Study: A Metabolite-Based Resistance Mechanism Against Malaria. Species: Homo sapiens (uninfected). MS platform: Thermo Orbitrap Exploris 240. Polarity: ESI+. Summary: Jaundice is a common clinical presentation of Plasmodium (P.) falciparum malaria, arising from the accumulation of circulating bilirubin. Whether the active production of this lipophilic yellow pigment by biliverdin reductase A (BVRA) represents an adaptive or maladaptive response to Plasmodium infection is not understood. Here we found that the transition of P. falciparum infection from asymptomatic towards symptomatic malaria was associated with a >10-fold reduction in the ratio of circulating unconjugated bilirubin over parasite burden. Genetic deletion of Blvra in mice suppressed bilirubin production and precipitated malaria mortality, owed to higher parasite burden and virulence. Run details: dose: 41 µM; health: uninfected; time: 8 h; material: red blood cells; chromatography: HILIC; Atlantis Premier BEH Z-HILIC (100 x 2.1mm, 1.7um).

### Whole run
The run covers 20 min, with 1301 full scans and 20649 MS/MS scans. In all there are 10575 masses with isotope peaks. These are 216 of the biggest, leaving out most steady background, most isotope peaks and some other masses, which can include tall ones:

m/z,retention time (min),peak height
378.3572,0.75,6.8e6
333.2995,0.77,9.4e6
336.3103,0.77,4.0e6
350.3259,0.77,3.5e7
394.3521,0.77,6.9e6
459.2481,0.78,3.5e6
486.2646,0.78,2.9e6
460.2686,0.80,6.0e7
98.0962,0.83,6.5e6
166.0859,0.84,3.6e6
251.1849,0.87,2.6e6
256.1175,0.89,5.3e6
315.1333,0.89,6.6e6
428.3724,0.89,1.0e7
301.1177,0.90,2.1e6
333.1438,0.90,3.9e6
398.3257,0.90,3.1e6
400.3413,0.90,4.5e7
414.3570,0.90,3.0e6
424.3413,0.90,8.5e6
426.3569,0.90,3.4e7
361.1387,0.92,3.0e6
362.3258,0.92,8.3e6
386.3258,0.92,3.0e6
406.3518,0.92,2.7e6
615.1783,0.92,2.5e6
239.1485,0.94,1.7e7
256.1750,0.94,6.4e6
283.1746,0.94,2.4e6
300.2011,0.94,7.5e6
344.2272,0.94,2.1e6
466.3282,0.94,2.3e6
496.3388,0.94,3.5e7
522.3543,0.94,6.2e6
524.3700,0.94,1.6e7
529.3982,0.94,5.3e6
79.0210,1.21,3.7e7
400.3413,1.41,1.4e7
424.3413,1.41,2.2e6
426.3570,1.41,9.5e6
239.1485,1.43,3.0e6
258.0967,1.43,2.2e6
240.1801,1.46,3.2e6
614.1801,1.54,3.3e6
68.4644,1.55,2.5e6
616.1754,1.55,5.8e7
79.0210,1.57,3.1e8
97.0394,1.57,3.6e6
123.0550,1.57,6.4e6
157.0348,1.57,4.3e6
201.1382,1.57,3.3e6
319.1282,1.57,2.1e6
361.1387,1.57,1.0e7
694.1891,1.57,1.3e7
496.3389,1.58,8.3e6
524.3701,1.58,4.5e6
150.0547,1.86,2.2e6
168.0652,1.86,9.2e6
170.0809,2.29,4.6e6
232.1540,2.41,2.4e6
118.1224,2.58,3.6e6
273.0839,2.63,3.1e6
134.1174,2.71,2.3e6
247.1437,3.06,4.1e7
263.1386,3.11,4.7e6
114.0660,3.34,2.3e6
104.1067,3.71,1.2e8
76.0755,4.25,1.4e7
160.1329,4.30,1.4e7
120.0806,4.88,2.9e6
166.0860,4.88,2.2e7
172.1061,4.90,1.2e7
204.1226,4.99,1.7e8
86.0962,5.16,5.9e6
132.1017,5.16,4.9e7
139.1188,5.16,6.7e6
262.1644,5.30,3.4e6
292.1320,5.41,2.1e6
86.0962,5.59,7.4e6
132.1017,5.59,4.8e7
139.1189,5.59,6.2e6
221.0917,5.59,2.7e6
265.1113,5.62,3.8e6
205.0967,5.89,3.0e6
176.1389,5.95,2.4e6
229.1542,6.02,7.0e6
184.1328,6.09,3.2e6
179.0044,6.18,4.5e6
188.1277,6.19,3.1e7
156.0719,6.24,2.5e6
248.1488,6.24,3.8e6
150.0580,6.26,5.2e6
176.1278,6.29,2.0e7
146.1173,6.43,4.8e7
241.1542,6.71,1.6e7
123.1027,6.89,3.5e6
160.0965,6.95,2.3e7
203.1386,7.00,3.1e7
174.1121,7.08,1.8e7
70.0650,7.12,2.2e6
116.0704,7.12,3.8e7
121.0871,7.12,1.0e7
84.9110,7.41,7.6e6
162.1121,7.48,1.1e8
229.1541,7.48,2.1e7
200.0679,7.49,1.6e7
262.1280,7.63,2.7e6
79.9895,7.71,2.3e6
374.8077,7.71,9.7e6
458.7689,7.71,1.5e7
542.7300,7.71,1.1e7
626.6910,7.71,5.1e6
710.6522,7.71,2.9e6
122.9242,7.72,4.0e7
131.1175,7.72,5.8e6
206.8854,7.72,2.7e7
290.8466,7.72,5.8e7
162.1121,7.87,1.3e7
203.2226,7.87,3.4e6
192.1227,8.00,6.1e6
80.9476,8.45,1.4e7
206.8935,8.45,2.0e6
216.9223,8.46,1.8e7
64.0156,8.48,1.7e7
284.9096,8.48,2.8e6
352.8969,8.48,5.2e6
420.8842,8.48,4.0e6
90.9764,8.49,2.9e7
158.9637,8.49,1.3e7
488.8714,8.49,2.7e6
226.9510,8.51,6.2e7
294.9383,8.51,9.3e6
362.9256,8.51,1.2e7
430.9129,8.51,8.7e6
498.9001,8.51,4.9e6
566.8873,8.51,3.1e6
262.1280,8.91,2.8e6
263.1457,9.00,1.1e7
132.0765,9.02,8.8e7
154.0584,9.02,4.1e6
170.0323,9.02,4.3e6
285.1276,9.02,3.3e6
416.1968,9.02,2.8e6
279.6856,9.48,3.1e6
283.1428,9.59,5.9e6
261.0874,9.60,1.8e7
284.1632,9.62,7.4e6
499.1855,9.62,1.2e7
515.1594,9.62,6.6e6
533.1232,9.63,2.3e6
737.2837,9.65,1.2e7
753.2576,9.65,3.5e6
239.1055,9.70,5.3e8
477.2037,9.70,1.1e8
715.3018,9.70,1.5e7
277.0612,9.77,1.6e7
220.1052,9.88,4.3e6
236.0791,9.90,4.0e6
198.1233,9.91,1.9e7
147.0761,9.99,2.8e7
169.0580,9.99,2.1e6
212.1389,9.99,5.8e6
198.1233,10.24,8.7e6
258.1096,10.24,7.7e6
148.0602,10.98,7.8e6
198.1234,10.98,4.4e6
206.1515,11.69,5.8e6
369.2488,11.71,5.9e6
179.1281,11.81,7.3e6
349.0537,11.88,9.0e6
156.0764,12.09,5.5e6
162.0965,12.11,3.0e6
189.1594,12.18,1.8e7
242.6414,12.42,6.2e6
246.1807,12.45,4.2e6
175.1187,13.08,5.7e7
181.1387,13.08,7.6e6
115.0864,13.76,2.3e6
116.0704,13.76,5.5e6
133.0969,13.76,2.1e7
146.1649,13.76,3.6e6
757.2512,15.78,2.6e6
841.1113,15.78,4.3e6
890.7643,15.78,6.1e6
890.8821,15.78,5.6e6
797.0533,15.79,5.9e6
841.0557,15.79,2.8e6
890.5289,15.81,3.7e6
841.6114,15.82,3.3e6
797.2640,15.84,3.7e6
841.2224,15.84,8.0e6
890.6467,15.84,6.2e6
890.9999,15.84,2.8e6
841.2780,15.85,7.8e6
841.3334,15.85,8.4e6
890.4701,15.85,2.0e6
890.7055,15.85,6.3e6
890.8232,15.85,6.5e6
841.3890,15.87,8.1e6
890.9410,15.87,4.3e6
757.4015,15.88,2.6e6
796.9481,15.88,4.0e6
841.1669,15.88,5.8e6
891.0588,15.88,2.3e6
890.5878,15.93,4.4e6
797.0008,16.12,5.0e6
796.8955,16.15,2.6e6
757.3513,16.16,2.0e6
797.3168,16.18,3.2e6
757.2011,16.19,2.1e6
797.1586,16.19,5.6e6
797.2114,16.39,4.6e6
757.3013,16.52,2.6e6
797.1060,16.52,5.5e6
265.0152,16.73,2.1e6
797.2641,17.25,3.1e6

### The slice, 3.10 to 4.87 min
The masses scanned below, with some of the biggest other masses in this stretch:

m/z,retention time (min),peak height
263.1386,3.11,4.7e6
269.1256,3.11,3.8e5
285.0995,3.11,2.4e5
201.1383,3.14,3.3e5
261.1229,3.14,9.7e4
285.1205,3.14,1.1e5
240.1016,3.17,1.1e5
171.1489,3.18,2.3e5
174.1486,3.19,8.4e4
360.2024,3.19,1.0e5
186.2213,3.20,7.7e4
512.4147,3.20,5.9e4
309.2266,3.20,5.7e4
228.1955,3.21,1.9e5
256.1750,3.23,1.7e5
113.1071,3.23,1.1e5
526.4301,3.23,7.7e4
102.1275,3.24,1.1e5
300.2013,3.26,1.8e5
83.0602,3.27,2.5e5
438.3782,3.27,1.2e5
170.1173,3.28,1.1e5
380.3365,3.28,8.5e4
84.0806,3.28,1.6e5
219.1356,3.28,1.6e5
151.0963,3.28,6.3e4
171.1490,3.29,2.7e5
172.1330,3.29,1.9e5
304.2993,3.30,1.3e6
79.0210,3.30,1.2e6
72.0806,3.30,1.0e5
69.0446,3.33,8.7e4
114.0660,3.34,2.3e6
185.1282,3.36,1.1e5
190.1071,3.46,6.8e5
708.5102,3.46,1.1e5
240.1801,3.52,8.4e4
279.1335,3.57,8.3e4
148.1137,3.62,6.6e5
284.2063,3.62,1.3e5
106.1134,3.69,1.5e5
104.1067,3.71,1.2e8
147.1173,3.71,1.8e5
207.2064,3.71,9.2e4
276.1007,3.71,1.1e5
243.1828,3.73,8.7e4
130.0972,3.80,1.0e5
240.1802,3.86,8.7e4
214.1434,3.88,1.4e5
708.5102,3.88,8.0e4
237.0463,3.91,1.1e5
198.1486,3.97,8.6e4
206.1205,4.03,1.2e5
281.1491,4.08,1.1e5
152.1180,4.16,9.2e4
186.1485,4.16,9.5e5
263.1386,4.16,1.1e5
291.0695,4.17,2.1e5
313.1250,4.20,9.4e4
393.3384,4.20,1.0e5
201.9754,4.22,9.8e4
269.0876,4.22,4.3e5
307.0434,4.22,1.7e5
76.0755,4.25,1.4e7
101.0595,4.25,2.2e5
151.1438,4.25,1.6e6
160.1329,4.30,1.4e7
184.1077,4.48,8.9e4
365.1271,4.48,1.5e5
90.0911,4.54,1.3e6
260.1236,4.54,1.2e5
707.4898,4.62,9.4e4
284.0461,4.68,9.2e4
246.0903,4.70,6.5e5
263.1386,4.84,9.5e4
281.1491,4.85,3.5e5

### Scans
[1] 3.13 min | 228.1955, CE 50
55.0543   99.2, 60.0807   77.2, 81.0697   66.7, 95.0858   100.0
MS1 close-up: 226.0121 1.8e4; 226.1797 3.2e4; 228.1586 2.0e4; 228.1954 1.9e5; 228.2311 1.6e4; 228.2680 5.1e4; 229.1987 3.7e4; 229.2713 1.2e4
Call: The ion is C13H26NO2+.
Fragment ions:
- 95.0858 C7H11+
- 81.0697 C6H9+
- 55.0543 C4H7+

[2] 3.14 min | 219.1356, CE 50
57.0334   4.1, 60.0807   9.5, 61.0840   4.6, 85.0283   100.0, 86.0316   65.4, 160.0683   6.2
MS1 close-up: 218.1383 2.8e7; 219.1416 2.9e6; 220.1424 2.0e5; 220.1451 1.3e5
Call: Low-mass fragments fit 85.0283 C4H5O2+, 60.0807 C3H10N+. Often a marker: 85.0283 (the acylcarnitine marker); isomers are possible. The spectrum may be mixed.

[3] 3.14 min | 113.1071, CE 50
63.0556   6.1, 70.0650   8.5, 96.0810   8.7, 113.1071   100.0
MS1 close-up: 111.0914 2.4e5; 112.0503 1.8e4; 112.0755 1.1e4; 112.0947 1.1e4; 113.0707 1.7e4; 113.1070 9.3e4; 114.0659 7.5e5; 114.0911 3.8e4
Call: Likely formula C6H12N2 ([M+H]+, ion C6H13N2+).
Fragment ions:
- 113.1071 C6H13N2+ (precursor)
- 96.0810 C6H10N+ (loss of NH3)
- 70.0650 C4H8N+ (loss of C2H5N)

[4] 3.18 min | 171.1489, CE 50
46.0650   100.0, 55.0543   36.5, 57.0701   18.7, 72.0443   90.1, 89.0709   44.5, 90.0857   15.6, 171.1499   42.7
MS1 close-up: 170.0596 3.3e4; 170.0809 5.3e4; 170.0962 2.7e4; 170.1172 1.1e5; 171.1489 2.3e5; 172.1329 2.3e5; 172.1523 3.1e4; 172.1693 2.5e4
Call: 3-Cyclohexyl-1,1-dimethylurea, CN(C)C(=O)NC1CCCCC1; C9H18N2O, [M+H]+. No standard was run. Class: Organic carbonic acids and derivatives.
Fragment ions:
- 171.1499 C9H19N2O+ (precursor)
- 89.0709 C3H9N2O+ (loss of C6H10)
- 72.0443 C3H6NO+ (loss of C6H13N)
- 57.0701 C4H9+
- 55.0543 C4H7+
- 46.0650 C2H8N+
Ranked candidates for C9H18N2O [M+H]+:
- 3-Cyclohexyl-1,1-dimethylurea, CN(C)C(=O)NC1CCCCC1, p=91%
- none of these, p=9%

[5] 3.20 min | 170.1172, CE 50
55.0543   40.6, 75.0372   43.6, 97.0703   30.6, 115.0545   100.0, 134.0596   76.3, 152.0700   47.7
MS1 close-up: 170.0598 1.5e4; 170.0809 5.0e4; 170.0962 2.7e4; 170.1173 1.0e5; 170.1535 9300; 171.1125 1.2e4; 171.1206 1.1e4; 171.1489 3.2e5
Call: Best ion formula, uncertain: C9H16NO2+. A better scan would help confirm this. Much of the strong signal is not assigned to this ion. The spectrum may be mixed.

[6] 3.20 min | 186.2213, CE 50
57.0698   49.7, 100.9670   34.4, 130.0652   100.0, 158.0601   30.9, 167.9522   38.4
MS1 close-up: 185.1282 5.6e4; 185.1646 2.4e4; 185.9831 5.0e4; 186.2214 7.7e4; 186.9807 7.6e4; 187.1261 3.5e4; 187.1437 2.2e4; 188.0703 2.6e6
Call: Best ion formula, uncertain: C12H28N+. Much of the strong signal is not assigned to this ion. The spectrum may be mixed.

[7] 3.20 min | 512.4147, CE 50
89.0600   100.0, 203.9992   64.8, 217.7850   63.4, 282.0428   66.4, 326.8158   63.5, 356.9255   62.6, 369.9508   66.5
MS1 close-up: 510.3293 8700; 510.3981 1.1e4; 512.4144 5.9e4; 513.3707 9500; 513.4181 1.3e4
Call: Best ion formula, uncertain: C26H58NO8+. A better scan would help confirm this. Much of the strong signal is not assigned to this ion.

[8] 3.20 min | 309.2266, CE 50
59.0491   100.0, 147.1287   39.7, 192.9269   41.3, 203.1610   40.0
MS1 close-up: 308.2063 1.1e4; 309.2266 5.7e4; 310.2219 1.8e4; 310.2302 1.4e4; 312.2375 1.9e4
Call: Best ion formula, uncertain: C15H33O6+. Much of the strong signal is not assigned to this ion.

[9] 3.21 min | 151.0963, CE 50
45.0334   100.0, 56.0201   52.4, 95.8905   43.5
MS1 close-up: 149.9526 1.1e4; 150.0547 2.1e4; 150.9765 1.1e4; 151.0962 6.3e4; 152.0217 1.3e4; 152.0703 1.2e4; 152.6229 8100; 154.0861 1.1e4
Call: Likely formula C6H14O4 ([M+H]+, ion C6H15O4+).
Fragment ions:
- 45.0334 C2H5O+
Ranked candidates for C6H14O4 [M+H]+:
- Triethylene glycol, OCCOCCOCCO, p=35%
- 2,4-dimethoxybutane-1,3-diol, COCC(O)C(CO)OC, p=4%
- none of these, p=61%

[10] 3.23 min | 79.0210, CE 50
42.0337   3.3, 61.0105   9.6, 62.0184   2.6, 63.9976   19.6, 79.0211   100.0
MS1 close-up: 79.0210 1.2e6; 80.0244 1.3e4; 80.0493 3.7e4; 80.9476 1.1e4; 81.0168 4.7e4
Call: Likely Dimethyl sulfoxide, C[S+](C)[O-] (C2H6OS, [M+H]+).
Fragment ions:
- 79.0211 C2H7OS+ (precursor)
- 61.0105 C2H5S+ (loss of H2O)
Ranked candidates for C2H6OS [M+H]+:
- Dimethyl sulfoxide, C[S+](C)[O-], p=90%
- none of these, p=10%

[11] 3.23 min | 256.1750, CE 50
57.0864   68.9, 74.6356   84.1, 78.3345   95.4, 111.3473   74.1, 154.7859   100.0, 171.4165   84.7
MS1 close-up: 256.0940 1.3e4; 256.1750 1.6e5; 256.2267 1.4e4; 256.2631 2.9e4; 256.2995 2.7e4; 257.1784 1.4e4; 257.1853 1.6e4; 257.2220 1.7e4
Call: The ion is C10H26NO6+. Another ion of the same compound would help confirm this. Much of the strong signal is not assigned to this ion.

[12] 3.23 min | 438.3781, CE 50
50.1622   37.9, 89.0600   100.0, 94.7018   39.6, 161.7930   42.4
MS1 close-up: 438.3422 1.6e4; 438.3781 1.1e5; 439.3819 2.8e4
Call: Best ion formula, uncertain: C23H52NO6+. A better scan would help confirm this. Much of the strong signal is not assigned to this ion.

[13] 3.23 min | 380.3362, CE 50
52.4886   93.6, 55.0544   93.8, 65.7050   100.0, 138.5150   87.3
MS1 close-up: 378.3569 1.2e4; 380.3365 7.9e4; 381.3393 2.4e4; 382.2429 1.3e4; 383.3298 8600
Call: Best ion formula, uncertain: C20H46NO5+. A better scan would help confirm this. Much of the strong signal is not assigned to this ion.

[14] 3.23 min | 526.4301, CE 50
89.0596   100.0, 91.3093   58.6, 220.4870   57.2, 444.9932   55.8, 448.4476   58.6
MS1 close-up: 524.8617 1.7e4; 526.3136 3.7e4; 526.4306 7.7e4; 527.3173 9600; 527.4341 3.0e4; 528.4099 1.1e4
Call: Best ion formula, uncertain: C27H60NO8+. A better scan would help confirm this. Much of the strong signal is not assigned to this ion.

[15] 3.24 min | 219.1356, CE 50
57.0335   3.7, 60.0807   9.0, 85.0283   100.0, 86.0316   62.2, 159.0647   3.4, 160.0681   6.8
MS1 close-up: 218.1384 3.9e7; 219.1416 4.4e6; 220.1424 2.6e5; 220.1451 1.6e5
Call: Low-mass fragments fit 85.0283 C4H5O2+, 60.0807 C3H10N+. Often a marker: 85.0283 (the acylcarnitine marker); isomers are possible. The spectrum may be mixed.

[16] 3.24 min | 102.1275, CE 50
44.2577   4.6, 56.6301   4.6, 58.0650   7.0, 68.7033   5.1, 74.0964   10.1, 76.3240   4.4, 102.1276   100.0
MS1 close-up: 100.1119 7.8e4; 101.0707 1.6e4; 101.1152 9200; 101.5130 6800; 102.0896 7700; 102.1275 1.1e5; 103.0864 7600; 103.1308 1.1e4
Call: Likely formula C6H15N ([M+H]+, ion C6H16N+).

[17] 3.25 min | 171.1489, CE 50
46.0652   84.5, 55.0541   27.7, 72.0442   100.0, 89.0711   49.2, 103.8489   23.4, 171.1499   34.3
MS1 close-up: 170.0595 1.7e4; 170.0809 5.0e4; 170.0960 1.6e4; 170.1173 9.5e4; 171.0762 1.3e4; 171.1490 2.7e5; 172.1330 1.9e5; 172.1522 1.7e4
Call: 3-Cyclohexyl-1,1-dimethylurea, CN(C)C(=O)NC1CCCCC1; C9H18N2O, [M+H]+. No standard was run. Class: Organic carbonic acids and derivatives.
Fragment ions:
- 171.1499 C9H19N2O+ (precursor)
- 89.0711 C3H9N2O+ (loss of C6H10)
- 72.0442 C3H6NO+ (loss of C6H13N)
- 55.0541 C4H7+
- 46.0652 C2H8N+
Ranked candidates for C9H18N2O [M+H]+:
- 3-Cyclohexyl-1,1-dimethylurea, CN(C)C(=O)NC1CCCCC1, p=91%
- none of these, p=9%

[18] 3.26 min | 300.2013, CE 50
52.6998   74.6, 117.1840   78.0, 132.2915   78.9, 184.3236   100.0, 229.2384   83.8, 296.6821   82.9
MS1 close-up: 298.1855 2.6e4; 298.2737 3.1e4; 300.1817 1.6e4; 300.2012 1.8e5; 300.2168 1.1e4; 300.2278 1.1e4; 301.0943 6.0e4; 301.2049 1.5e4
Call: The ion is C12H30NO7+. A better scan would help confirm this. Much of the strong signal is not assigned to this ion.

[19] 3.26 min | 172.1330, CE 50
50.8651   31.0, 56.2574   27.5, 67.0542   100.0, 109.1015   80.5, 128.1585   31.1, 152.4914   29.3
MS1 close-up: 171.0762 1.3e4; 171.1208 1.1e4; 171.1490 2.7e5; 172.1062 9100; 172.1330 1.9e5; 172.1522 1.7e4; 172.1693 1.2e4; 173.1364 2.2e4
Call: The ion is C9H18NO2+.
Fragment ions:
- 109.1015 C8H13+ (loss of CH5NO2)
- 67.0542 C5H7+

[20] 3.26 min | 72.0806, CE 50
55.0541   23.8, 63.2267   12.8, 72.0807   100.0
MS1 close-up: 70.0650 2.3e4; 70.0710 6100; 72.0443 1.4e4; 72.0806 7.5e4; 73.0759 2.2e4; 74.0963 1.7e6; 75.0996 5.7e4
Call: The ion is C4H10N+. A better scan would help confirm this.
Fragment ions:
- 72.0807 C4H10N+ (precursor)
- 55.0541 C4H7+ (loss of NH3)

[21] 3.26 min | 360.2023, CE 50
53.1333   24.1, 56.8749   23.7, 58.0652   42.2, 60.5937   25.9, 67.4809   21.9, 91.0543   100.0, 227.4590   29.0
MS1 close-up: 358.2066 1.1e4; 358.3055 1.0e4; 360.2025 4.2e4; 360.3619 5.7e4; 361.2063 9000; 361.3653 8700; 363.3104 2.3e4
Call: Best ion formula, uncertain: C18H26N5O3+. The spectrum may be mixed.
Fragment ions:
- 91.0543 C7H7+
- 58.0652 C3H8N+

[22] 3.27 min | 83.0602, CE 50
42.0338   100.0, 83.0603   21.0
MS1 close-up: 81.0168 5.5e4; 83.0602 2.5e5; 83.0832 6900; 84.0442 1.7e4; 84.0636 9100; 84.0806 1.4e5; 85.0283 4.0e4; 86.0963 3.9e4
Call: The ion is C4H7N2+. A better scan would help confirm this.
Fragment ions:
- 83.0603 C4H7N2+ (precursor)
- 42.0338 C2H4N+ (loss of C2H3N)

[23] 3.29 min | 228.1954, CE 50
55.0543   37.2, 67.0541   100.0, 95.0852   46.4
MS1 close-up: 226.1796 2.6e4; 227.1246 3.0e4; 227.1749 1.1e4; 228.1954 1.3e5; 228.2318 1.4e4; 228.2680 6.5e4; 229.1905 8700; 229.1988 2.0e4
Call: The ion is C13H26NO2+.
Fragment ions:
- 95.0852 C7H11+
- 67.0541 C5H7+
- 55.0543 C4H7+

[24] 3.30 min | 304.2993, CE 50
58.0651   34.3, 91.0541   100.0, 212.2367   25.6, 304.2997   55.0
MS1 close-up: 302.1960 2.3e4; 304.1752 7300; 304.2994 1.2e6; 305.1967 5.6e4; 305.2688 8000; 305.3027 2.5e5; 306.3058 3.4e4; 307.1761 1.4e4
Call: The ion is C21H38N+. Class: Benzene and substituted derivatives.
Fragment ions:
- 304.2997 C21H38N+ (precursor)
- 212.2367 C14H30N+ (loss of C7H8)
- 91.0541 C7H7+
- 58.0651 C3H8N+

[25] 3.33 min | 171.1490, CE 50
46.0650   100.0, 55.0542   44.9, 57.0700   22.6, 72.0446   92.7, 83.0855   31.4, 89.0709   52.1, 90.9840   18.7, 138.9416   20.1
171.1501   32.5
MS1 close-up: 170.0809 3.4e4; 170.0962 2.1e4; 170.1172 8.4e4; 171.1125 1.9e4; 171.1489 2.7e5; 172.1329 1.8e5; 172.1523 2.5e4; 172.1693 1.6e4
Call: 3-Cyclohexyl-1,1-dimethylurea, CN(C)C(=O)NC1CCCCC1; C9H18N2O, [M+H]+. No standard was run. Class: Organic carbonic acids and derivatives.
Fragment ions:
- 171.1501 C9H19N2O+ (precursor)
- 89.0709 C3H9N2O+ (loss of C6H10)
- 83.0855 C6H11+ (loss of C3H8N2O)
- 72.0446 C3H6NO+ (loss of C6H13N)
- 57.0700 C4H9+
- 55.0542 C4H7+
- 46.0650 C2H8N+
Ranked candidates for C9H18N2O [M+H]+:
- 3-Cyclohexyl-1,1-dimethylurea, CN(C)C(=O)NC1CCCCC1, p=91%
- none of these, p=9%

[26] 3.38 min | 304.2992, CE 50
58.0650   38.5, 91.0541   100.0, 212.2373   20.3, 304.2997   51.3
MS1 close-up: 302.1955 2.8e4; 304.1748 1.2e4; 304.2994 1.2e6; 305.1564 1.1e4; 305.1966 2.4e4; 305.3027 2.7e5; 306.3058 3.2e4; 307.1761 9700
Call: [M]+ of C21H38N: Benzododecinium, CCCCCCCCCCCC[N+](C)(C)Cc1ccccc1, or an isomer much like it. Class: Benzene and substituted derivatives.
Fragment ions:
- 304.2997 C21H38N+ (precursor)
- 212.2373 C14H30N+ (loss of C7H8)
- 91.0541 C7H7+
- 58.0650 C3H8N+

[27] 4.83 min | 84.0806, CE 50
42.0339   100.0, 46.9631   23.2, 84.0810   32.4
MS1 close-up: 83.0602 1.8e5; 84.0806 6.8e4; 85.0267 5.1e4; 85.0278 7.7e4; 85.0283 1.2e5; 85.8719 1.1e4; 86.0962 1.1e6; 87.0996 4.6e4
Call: Likely formula C5H9N ([M+H]+, ion C5H10N+). A better scan would help confirm this.
Fragment ions:
- 84.0810 C5H10N+ (precursor)
- 42.0339 C2H4N+ (loss of C3H6)

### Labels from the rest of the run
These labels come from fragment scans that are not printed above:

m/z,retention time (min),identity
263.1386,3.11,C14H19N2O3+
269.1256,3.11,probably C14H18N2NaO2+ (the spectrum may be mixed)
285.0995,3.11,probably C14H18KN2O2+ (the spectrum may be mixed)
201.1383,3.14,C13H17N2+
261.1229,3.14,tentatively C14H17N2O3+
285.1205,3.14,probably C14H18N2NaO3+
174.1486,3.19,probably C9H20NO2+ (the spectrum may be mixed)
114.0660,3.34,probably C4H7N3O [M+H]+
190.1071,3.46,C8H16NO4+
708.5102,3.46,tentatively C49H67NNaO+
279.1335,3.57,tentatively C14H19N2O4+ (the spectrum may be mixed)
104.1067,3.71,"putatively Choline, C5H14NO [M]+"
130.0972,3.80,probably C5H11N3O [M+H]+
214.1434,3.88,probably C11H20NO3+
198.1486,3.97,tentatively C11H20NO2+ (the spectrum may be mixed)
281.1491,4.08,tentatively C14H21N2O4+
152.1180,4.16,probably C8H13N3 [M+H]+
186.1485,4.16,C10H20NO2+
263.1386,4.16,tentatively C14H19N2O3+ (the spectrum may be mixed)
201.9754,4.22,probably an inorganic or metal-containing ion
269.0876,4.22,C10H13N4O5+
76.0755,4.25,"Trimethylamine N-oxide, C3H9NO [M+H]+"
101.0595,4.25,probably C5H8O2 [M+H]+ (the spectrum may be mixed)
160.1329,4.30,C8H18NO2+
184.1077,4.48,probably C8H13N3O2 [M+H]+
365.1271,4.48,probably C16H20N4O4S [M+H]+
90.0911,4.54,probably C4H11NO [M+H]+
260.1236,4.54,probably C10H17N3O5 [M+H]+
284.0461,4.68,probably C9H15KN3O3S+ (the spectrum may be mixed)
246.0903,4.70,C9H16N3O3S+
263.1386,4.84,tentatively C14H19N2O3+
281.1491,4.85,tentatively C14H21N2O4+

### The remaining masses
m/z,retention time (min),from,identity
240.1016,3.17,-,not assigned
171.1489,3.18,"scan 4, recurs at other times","3-Cyclohexyl-1,1-dimethylurea, C9H18N2O [M+H]+ (perhaps background, or a peak's tail)"
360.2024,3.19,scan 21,tentatively C18H26N5O3+ (the spectrum may be mixed)
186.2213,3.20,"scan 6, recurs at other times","tentatively C12H28N+ (the spectrum may be mixed) (perhaps background, or a peak's tail)"
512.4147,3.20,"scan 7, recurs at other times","tentatively C26H58NO8+ (the spectrum may be mixed) (perhaps background, or a peak's tail)"
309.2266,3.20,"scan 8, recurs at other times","tentatively C15H33O6+ (the spectrum may be mixed) (perhaps background, or a peak's tail)"
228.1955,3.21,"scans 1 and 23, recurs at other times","C13H26NO2+ (perhaps background, or a peak's tail)"
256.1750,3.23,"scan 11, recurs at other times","probably C10H26NO6+ (the spectrum may be mixed) (perhaps background, or a peak's tail)"
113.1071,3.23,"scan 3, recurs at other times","probably C6H12N2 [M+H]+ (perhaps background, or a peak's tail)"
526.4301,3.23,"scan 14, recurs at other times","tentatively C27H60NO8+ (the spectrum may be mixed) (perhaps background, or a peak's tail)"
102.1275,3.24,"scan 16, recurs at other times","probably C6H15N [M+H]+ (perhaps background, or a peak's tail)"
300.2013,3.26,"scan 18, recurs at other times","probably C12H30NO7+ (the spectrum may be mixed) (perhaps background, or a peak's tail)"
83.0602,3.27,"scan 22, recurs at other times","probably C4H7N2+ (perhaps background, or a peak's tail)"
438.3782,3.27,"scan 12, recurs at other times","tentatively C23H52NO6+ (the spectrum may be mixed) (perhaps background, or a peak's tail)"
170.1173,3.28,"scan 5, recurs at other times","tentatively C9H16NO2+ (the spectrum may be mixed) (perhaps background, or a peak's tail)"
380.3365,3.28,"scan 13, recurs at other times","tentatively C20H46NO5+ (the spectrum may be mixed) (perhaps background, or a peak's tail)"
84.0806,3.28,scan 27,probably C5H9N [M+H]+
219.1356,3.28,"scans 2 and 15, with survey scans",probably an isotope peak of 218.1383
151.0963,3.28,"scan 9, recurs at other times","probably C6H14O4 [M+H]+ (perhaps background, or a peak's tail)"
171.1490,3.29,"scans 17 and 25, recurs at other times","3-Cyclohexyl-1,1-dimethylurea, C9H18N2O [M+H]+ (perhaps background, or a peak's tail)"
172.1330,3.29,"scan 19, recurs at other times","C9H18NO2+ (perhaps background, or a peak's tail)"
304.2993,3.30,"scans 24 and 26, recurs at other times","Benzododecinium or an isomer, C21H38N [M]+, usually a lab contaminant (perhaps background, or a peak's tail)"
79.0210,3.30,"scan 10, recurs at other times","likely Dimethyl sulfoxide, C2H6OS [M+H]+, usually a lab contaminant (perhaps background, or a peak's tail)"
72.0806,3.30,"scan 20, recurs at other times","probably C4H10N+ (perhaps background, or a peak's tail)"
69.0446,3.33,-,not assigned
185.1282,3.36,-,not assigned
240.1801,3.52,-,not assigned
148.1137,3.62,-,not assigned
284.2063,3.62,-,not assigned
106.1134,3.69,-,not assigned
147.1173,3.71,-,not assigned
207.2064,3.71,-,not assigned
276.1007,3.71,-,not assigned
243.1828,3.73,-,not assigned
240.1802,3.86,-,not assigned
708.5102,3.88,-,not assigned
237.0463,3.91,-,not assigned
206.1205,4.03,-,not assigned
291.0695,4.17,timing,probably [M+Na]+ of the molecule that gives 269.0876 (C10H12N4O5)
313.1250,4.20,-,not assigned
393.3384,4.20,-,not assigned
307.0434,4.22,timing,probably [M+K]+ of the molecule that gives 269.0876 (C10H12N4O5)
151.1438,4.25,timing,probably [2M+H]+ of the molecule that gives 76.0755 (Trimethylamine N-oxide)
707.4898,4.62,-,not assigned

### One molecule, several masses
- At 4.22 min, 3 masses probably come from one molecule, C10H12N4O5: 269.0876 [M+H]+, 291.0695 [M+Na]+ and 307.0434 [M+K]+.
- At 4.25 min, 2 masses probably come from one molecule, Trimethylamine N-oxide (C3H9NO): 76.0755 [M+H]+ and 151.1438 [2M+H]+.